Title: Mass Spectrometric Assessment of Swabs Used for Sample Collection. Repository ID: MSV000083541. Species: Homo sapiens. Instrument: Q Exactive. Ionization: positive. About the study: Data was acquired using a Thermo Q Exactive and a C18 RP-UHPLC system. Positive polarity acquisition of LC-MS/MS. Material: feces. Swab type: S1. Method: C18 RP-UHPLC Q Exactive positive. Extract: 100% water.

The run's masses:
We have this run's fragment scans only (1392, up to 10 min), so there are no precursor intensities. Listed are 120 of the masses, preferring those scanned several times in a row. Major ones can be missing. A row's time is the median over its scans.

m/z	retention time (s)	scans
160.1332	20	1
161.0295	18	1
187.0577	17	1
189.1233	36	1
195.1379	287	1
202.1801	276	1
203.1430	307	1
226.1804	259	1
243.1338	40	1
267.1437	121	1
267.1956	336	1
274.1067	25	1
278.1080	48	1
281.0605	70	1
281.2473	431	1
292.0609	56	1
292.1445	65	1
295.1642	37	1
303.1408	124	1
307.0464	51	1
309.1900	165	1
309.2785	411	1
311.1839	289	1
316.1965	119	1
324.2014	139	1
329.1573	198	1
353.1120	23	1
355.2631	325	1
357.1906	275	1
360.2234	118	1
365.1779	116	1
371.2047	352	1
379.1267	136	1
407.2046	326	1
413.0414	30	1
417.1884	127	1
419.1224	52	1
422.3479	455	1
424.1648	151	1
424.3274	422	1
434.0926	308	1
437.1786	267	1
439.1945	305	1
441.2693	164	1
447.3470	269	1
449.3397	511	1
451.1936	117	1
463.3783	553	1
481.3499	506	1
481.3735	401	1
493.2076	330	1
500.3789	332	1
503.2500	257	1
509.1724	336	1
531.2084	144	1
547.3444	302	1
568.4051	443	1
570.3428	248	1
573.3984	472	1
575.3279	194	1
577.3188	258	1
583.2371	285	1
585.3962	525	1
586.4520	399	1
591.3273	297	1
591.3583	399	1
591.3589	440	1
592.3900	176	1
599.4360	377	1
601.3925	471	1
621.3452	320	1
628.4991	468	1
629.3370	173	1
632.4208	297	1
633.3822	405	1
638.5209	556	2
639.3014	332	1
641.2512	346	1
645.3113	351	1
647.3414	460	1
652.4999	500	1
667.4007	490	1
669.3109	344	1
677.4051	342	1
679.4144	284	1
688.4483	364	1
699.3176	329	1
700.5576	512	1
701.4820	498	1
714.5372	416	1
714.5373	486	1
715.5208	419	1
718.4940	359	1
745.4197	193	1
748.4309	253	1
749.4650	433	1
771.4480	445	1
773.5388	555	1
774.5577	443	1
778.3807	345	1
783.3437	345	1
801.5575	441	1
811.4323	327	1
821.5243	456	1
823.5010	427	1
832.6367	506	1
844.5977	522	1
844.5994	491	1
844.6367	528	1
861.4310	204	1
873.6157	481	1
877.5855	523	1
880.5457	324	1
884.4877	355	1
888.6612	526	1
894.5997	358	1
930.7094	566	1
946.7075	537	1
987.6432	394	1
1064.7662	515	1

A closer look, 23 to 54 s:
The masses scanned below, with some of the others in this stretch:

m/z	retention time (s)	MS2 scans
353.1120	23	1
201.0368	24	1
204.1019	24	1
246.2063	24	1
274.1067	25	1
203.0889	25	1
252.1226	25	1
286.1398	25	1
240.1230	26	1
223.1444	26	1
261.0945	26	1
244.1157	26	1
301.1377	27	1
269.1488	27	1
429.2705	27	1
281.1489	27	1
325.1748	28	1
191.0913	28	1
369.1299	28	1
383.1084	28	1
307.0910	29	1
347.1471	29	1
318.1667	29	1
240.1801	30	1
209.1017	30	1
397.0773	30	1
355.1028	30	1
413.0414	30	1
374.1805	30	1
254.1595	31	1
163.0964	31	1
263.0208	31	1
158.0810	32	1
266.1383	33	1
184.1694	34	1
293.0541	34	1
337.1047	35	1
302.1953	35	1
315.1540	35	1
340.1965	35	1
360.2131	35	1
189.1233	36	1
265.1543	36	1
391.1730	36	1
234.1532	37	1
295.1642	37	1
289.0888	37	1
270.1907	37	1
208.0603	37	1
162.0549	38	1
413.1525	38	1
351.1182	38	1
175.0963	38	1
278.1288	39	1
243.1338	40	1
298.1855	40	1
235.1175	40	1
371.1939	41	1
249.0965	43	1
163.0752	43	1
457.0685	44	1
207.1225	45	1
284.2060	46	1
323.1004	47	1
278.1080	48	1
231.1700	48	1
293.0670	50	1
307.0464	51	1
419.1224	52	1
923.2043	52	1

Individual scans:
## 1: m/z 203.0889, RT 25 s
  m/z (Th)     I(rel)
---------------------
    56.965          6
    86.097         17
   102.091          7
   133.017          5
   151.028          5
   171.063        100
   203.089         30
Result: Neutral losses: CH4O to 171.063.

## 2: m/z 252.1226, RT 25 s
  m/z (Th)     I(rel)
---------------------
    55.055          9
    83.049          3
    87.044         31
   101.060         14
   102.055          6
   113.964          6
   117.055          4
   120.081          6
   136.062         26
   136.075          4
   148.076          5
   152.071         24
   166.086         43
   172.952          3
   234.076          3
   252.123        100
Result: The ion is C13H18NO4+. Estimated probability 0.99.
Peak assignments:
55.055: C4H7+
83.049: C5H7O+
87.044: C4H7O2+
101.060: C5H9O2+
102.055: C4H8NO2+
117.055: C5H9O3+
120.081: C8H10N+
136.075: C8H10NO+
148.076: C9H10NO+
152.071: C8H10NO2+
166.086: C9H12NO2+
252.123: precursor

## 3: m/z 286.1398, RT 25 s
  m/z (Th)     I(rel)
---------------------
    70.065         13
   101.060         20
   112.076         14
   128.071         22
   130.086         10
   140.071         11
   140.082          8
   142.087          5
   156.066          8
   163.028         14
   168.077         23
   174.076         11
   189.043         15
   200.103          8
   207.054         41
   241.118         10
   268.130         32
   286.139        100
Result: The ion is C12H20N3O5+. A better scan would help confirm this. Estimated probability 0.92.
Peak assignments:
70.065: C4H8N+
101.060: C5H9O2+
112.076: C6H10NO+
128.071: C6H10NO2+
130.086: C6H12NO2+
140.071: C7H10NO2+
140.082: C6H10N3O+
142.087: C7H12NO2+
156.066: C7H10NO3+
168.077: C7H10N3O2+
174.076: C7H12NO4+
200.103: C8H14N3O3+
241.118: C11H17N2O4+
268.130: C12H18N3O4+
286.139: precursor

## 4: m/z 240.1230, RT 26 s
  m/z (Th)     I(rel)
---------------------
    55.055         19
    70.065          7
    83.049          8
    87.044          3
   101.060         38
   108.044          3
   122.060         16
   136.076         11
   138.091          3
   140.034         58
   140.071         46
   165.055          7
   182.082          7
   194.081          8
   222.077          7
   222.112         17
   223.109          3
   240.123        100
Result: Likely formula C12H17NO4 ([M+H]+, ion C12H18NO4+). Estimated probability 0.84.
Peak assignments:
55.055: C4H7+
70.065: C4H8N+
83.049: C5H7O+
87.044: C4H7O2+
101.060: C5H9O2+
108.044: C6H6NO+
122.060: C7H8NO+
136.076: C8H10NO+
138.091: C8H12NO+
140.034: C6H6NO3+
140.071: C7H10NO2+
165.055: C9H9O3+
182.082: C9H12NO3+
194.081: C10H12NO3+
240.123: precursor

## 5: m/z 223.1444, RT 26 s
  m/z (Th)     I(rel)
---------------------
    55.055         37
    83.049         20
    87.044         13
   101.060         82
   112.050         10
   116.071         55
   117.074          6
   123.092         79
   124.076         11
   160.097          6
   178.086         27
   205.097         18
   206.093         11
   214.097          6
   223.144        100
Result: The ion is C12H19N2O2+. Estimated probability 0.96.
Peak assignments:
55.055: C4H7+
83.049: C5H7O+
87.044: C4H7O2+
101.060: C5H9O2+
116.071: C5H10NO2+
123.092: C7H11N2+
124.076: C7H10NO+
178.086: C10H12NO2+
223.144: precursor

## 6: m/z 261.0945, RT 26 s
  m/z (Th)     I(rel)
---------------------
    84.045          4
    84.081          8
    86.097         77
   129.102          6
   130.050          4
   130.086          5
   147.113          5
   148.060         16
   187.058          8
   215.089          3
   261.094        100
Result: Candidate ion formulas, none certain: C7H13N6O5+ 0.10. Low-mass fragments fit 130.086 C6H12NO2+, 129.102 C6H13N2O+, 86.097 C5H12N+, 84.081 C5H10N+, 84.045 C4H6NO+.

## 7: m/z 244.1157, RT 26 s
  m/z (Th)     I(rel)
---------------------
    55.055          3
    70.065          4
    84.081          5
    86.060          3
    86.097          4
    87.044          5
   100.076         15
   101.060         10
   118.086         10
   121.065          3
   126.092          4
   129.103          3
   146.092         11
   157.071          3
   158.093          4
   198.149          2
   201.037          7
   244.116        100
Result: The ion is C9H19NNaO5+. Another ion of the same compound would help confirm this. Estimated probability 0.96.
Peak assignments:
55.055: C4H7+
70.065: C4H8N+
84.081: C5H10N+
86.060: C4H8NO+
86.097: C5H12N+
87.044: C4H7O2+
100.076: C5H10NO+
101.060: C5H9O2+
118.086: C5H12NO2+
121.065: C8H9O+
126.092: C7H12NO+
244.116: precursor

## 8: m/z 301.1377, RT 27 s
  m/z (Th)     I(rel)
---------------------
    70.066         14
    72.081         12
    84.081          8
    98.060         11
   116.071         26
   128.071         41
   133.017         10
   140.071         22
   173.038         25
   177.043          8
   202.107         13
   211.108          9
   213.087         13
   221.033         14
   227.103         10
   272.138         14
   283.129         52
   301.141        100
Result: Low-mass fragments fit 140.071 C7H10NO2+, 128.071 C6H10NO2+, 116.071 C5H10NO2+, 98.060 C5H8NO+, 84.081 C5H10N+, 72.081 C4H10N+, 70.066 C4H8N+.

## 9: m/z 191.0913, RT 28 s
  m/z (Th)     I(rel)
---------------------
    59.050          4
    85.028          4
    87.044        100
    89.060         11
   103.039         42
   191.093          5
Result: The ion is C8H15O5+. Estimated probability 0.99.
Peak assignments:
59.050: C3H7O+
85.028: C4H5O2+
87.044: C4H7O2+
89.060: C4H9O2+
103.039: C4H7O3+
191.093: precursor

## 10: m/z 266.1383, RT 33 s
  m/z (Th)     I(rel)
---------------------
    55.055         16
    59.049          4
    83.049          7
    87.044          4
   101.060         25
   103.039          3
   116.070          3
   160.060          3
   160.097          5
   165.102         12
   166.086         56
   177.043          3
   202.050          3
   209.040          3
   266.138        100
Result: The ion is C14H20NO4+. A better scan would help confirm this. Estimated probability 0.96.
Peak assignments:
55.055: C4H7+
59.049: C3H7O+
83.049: C5H7O+
87.044: C4H7O2+
101.060: C5H9O2+
103.039: C4H7O3+
116.070: C5H10NO2+
160.060: C6H10NO4+
160.097: C7H14NO3+
166.086: C9H12NO2+
266.138: precursor

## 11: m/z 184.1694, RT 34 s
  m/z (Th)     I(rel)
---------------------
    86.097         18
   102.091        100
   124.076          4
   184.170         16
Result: Likely formula C11H21NO ([M+H]+, ion C11H22NO+). Estimated probability 0.84.
Peak assignments:
86.097: C5H12N+
102.091: C5H12NO+
184.170: precursor

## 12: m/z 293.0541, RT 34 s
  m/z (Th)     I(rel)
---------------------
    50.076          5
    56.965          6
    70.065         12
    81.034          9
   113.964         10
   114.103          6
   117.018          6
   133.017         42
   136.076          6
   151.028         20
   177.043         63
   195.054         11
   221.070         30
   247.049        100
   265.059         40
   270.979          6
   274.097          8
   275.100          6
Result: Reads as calcium adduct ion (CaC9H17O8+). Estimated probability 0.74.

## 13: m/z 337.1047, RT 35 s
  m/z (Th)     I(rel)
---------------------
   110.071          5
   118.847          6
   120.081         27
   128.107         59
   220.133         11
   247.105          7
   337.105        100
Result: Low-mass fragments fit 128.107 C7H14NO+, 120.081 C8H10N+, 110.071 C5H8N3+.

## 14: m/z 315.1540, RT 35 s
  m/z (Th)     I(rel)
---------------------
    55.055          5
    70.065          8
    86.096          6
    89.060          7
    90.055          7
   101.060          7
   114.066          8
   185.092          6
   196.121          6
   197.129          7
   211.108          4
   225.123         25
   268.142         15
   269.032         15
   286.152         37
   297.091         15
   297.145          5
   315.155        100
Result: Tentative composition C14H23N2O6+. Estimated probability 0.65.
Peak assignments:
55.055: C4H7+
70.065: C4H8N+
86.096: C5H12N+
89.060: C4H9O2+
90.055: C3H8NO2+
101.060: C5H9O2+
185.092: C8H13N2O3+
196.121: C10H16N2O2+•
197.129: C10H17N2O2+
211.108: C10H15N2O3+
225.123: C11H17N2O3+
268.142: C13H20N2O4+•
286.152: C13H22N2O5+•
297.145: C14H21N2O5+
315.155: precursor

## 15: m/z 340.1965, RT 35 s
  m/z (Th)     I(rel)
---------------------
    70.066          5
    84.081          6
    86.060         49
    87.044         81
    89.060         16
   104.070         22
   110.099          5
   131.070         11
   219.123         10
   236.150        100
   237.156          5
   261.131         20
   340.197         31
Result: Candidate ion formulas, none certain: C14H30NO8+ 0.89. Assuming C14H30NO8+: assigned ions: 236.150 C10H22NO5+, 219.123 C10H19O5+, 131.070 C6H11O3+, 89.060 C4H9O2+, 87.044 C4H7O2+.

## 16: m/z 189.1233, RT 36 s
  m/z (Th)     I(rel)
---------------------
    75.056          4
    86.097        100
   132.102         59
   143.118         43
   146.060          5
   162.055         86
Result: Likely formula C8H16N2O3 ([M+H]+, ion C8H17N2O3+). Estimated probability 1.00. Likely class: Carboxylic acids and derivatives.
Peak assignments:
75.056: C2H7N2O+
86.097: C5H12N+
132.102: C6H14NO2+
143.118: C7H15N2O+

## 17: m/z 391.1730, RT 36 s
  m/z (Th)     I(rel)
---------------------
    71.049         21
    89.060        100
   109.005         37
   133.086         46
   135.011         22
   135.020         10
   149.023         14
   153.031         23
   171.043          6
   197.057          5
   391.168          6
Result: Low-mass fragments fit 89.060 C4H9O2+, 71.049 C4H7O+.

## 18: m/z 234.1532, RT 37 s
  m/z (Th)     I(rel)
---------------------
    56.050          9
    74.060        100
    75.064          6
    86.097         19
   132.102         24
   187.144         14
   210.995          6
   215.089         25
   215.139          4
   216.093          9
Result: Likely formula C10H20N2O4 ([M+H]+, ion C10H21N2O4+). The selected precursor is its M+1 isotope peak. Estimated probability 0.92.

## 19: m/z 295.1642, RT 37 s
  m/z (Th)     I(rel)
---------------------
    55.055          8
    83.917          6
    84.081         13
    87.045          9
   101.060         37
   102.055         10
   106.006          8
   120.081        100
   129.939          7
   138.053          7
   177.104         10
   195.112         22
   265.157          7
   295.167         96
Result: Tentative composition C15H23N2O4+. A better scan would help confirm this. Estimated probability 0.80.
Peak assignments:
55.055: C4H7+
84.081: C5H10N+
87.045: C4H7O2+
101.060: C5H9O2+
102.055: C4H8NO2+
120.081: C8H10N+
195.112: C10H15N2O2+
295.167: precursor

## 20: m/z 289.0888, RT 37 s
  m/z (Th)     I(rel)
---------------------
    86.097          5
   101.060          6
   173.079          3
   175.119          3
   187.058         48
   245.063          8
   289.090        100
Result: Low-mass fragments fit 101.060 C5H9O2+, 86.097 C5H12N+.

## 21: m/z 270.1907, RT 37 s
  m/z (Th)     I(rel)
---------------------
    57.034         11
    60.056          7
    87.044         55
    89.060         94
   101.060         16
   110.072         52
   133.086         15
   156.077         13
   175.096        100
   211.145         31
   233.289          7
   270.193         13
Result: Tentative composition C11H28NO6+. Estimated probability 0.61.
Peak assignments:
57.034: C3H5O+
87.044: C4H7O2+
89.060: C4H9O2+
101.060: C5H9O2+
175.096: C8H15O4+
270.193: precursor

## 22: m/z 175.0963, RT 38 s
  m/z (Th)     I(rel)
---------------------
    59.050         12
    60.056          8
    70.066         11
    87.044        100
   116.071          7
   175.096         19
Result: Low-mass fragments fit 116.071 C5H10NO2+, 87.044 C4H7O2+, 70.066 C4H8N+, 59.050 C3H7O+.

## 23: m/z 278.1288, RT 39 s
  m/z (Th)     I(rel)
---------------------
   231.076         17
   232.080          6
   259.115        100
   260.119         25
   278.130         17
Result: Tentative composition C10H22NaO7+. The selected precursor is its M+1 isotope peak. Estimated probability 0.52.

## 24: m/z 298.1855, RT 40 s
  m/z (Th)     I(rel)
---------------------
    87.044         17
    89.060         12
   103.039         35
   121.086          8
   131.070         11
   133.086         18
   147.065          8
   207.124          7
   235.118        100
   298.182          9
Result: Likely formula C12H24O7 ([M+NH4]+, ion C12H28NO7+). Estimated probability 0.88.
Peak assignments:
87.044: C4H7O2+
89.060: C4H9O2+
103.039: C4H7O3+
121.086: C5H13O3+
131.070: C6H11O3+
147.065: C6H11O4+
207.124: C9H19O5+
235.118: C10H19O6+

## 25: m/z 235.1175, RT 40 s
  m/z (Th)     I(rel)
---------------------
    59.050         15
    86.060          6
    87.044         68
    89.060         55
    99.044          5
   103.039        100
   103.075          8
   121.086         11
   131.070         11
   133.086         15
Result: Likely formula C10H18O6 ([M+H]+, ion C10H19O6+). Estimated probability 0.71.
Peak assignments:
59.050: C3H7O+
87.044: C4H7O2+
89.060: C4H9O2+
99.044: C5H7O2+
103.039: C4H7O3+
103.075: C5H11O2+
121.086: C5H13O3+
131.070: C6H11O3+
Possible structures (probability):
O=C1COCCOCCOCCOCCO1 as [M+H]+ (in silico) (0.12)
O=C(CO)OCCOCCOCCOCCO as [M+H-H2O]+ (0.05)
other (0.83)

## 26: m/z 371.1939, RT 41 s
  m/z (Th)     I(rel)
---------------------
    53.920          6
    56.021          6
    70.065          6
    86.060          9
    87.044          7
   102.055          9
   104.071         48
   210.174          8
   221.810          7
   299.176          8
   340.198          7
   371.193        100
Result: Low-mass fragments fit 104.071 C4H10NO2+, 102.055 C4H8NO2+, 87.044 C4H7O2+, 86.060 C4H8NO+, 70.065 C4H8N+.

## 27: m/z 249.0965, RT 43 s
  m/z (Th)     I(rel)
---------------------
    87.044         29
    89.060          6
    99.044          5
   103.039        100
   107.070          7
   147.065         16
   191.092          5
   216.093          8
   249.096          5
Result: Likely formula C10H16O7 ([M+H]+, ion C10H17O7+). Estimated probability 0.87.
Peak assignments:
87.044: C4H7O2+
89.060: C4H9O2+
99.044: C5H7O2+
103.039: C4H7O3+
107.070: C4H11O3+
147.065: C6H11O4+
191.092: C8H15O5+
249.096: precursor
Possible structures for C10H16O7 [M+H]+ (probability):
1,4,7,10,13-pentaoxacyclopentadecane-2,6-dione, O=C1COCC(=O)OCCOCCOCCO1 (0.19)
1,4,7,10,13-pentaoxacyclopentadecane-2,12-dione, O=C1COCCOCCOCC(=O)OCCO1 (0.04)
O=C1COCCOCCOCCOC(=O)CO1 (in silico) (0.03)
O=C1COCCOCC(=O)OCCOCCO1 (in silico) (0.03)
other (0.71)

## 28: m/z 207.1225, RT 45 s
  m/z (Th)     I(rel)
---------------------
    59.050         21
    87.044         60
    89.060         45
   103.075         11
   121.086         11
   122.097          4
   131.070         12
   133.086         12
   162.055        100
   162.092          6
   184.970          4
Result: The ion is C9H19O5+. Estimated probability 0.95.
Peak assignments:
59.050: C3H7O+
87.044: C4H7O2+
89.060: C4H9O2+
103.075: C5H11O2+
121.086: C5H13O3+
131.070: C6H11O3+

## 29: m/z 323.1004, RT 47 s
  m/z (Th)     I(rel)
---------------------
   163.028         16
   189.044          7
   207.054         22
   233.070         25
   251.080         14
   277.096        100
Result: Reads as metal adduct ion. Estimated probability 0.51.

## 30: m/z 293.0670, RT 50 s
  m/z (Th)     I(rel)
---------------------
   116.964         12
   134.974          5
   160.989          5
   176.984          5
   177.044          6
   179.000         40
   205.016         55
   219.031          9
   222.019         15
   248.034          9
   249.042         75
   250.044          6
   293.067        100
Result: Reads as iron adduct ion (FeC8H19N3O5+). Estimated probability 0.72.

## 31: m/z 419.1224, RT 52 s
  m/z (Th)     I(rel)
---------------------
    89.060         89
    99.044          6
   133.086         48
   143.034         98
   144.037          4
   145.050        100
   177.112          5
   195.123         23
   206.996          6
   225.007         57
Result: Tentative composition C14H27O12S+. A better scan would help confirm this. Estimated probability 0.62.
Peak assignments:
89.060: C4H9O2+
99.044: C5H7O2+
143.034: C6H7O4+
145.050: C6H9O4+
195.123: C8H19O5+
206.996: C6H7O6S+
225.007: C6H9O7S+

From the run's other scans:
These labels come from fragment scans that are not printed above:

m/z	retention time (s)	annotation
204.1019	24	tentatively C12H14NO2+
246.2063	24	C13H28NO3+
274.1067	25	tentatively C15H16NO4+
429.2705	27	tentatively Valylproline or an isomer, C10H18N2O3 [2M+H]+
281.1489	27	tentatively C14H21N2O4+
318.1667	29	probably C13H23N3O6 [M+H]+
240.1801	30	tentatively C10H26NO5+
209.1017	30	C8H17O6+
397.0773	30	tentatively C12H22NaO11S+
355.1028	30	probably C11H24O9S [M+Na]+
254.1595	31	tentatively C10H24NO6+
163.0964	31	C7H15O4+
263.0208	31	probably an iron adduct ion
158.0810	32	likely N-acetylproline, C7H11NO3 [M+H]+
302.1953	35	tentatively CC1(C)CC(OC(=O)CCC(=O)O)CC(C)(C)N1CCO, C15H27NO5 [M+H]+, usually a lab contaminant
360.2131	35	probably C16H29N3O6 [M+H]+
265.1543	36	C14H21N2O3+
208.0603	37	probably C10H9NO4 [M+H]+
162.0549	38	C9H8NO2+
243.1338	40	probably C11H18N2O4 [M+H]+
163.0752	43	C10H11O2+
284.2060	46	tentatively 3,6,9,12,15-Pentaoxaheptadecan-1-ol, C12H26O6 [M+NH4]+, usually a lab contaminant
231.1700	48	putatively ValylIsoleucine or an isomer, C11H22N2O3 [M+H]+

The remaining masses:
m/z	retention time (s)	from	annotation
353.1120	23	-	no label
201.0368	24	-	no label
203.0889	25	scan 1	no label
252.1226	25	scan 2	C13H18NO4+
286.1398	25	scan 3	probably C12H20N3O5+
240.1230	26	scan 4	probably C12H17NO4 [M+H]+
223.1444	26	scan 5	C12H19N2O2+
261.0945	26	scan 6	no label
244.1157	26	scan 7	probably C9H19NNaO5+
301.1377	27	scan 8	no label
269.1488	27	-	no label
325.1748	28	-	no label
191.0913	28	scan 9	C8H15O5+
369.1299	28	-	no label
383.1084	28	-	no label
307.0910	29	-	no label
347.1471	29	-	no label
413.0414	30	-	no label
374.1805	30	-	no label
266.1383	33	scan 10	probably C14H20NO4+
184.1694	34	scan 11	probably C11H21NO [M+H]+
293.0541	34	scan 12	probably a calcium adduct ion
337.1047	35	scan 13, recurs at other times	no label (perhaps background, or a peak's tail)
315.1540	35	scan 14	tentatively C14H23N2O6+
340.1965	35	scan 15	no label
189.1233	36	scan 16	probably C8H16N2O3 [M+H]+
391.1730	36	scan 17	no label
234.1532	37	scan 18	perhaps an isotope peak of C10H21N2O4+
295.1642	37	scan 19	tentatively C15H23N2O4+
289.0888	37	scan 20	no label
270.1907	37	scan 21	tentatively C11H28NO6+
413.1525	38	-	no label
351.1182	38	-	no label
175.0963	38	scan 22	no label
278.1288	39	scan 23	perhaps an isotope peak of C10H22NaO7+
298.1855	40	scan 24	probably C12H24O7 [M+NH4]+
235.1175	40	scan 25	probably C10H18O6 [M+H]+
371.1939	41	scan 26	no label
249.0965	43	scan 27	probably C10H16O7 [M+H]+
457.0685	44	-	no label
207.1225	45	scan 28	C9H19O5+
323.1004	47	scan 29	probably a metal adduct ion
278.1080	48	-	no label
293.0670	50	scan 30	probably an iron adduct ion
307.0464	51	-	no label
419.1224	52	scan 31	tentatively C14H27O12S+
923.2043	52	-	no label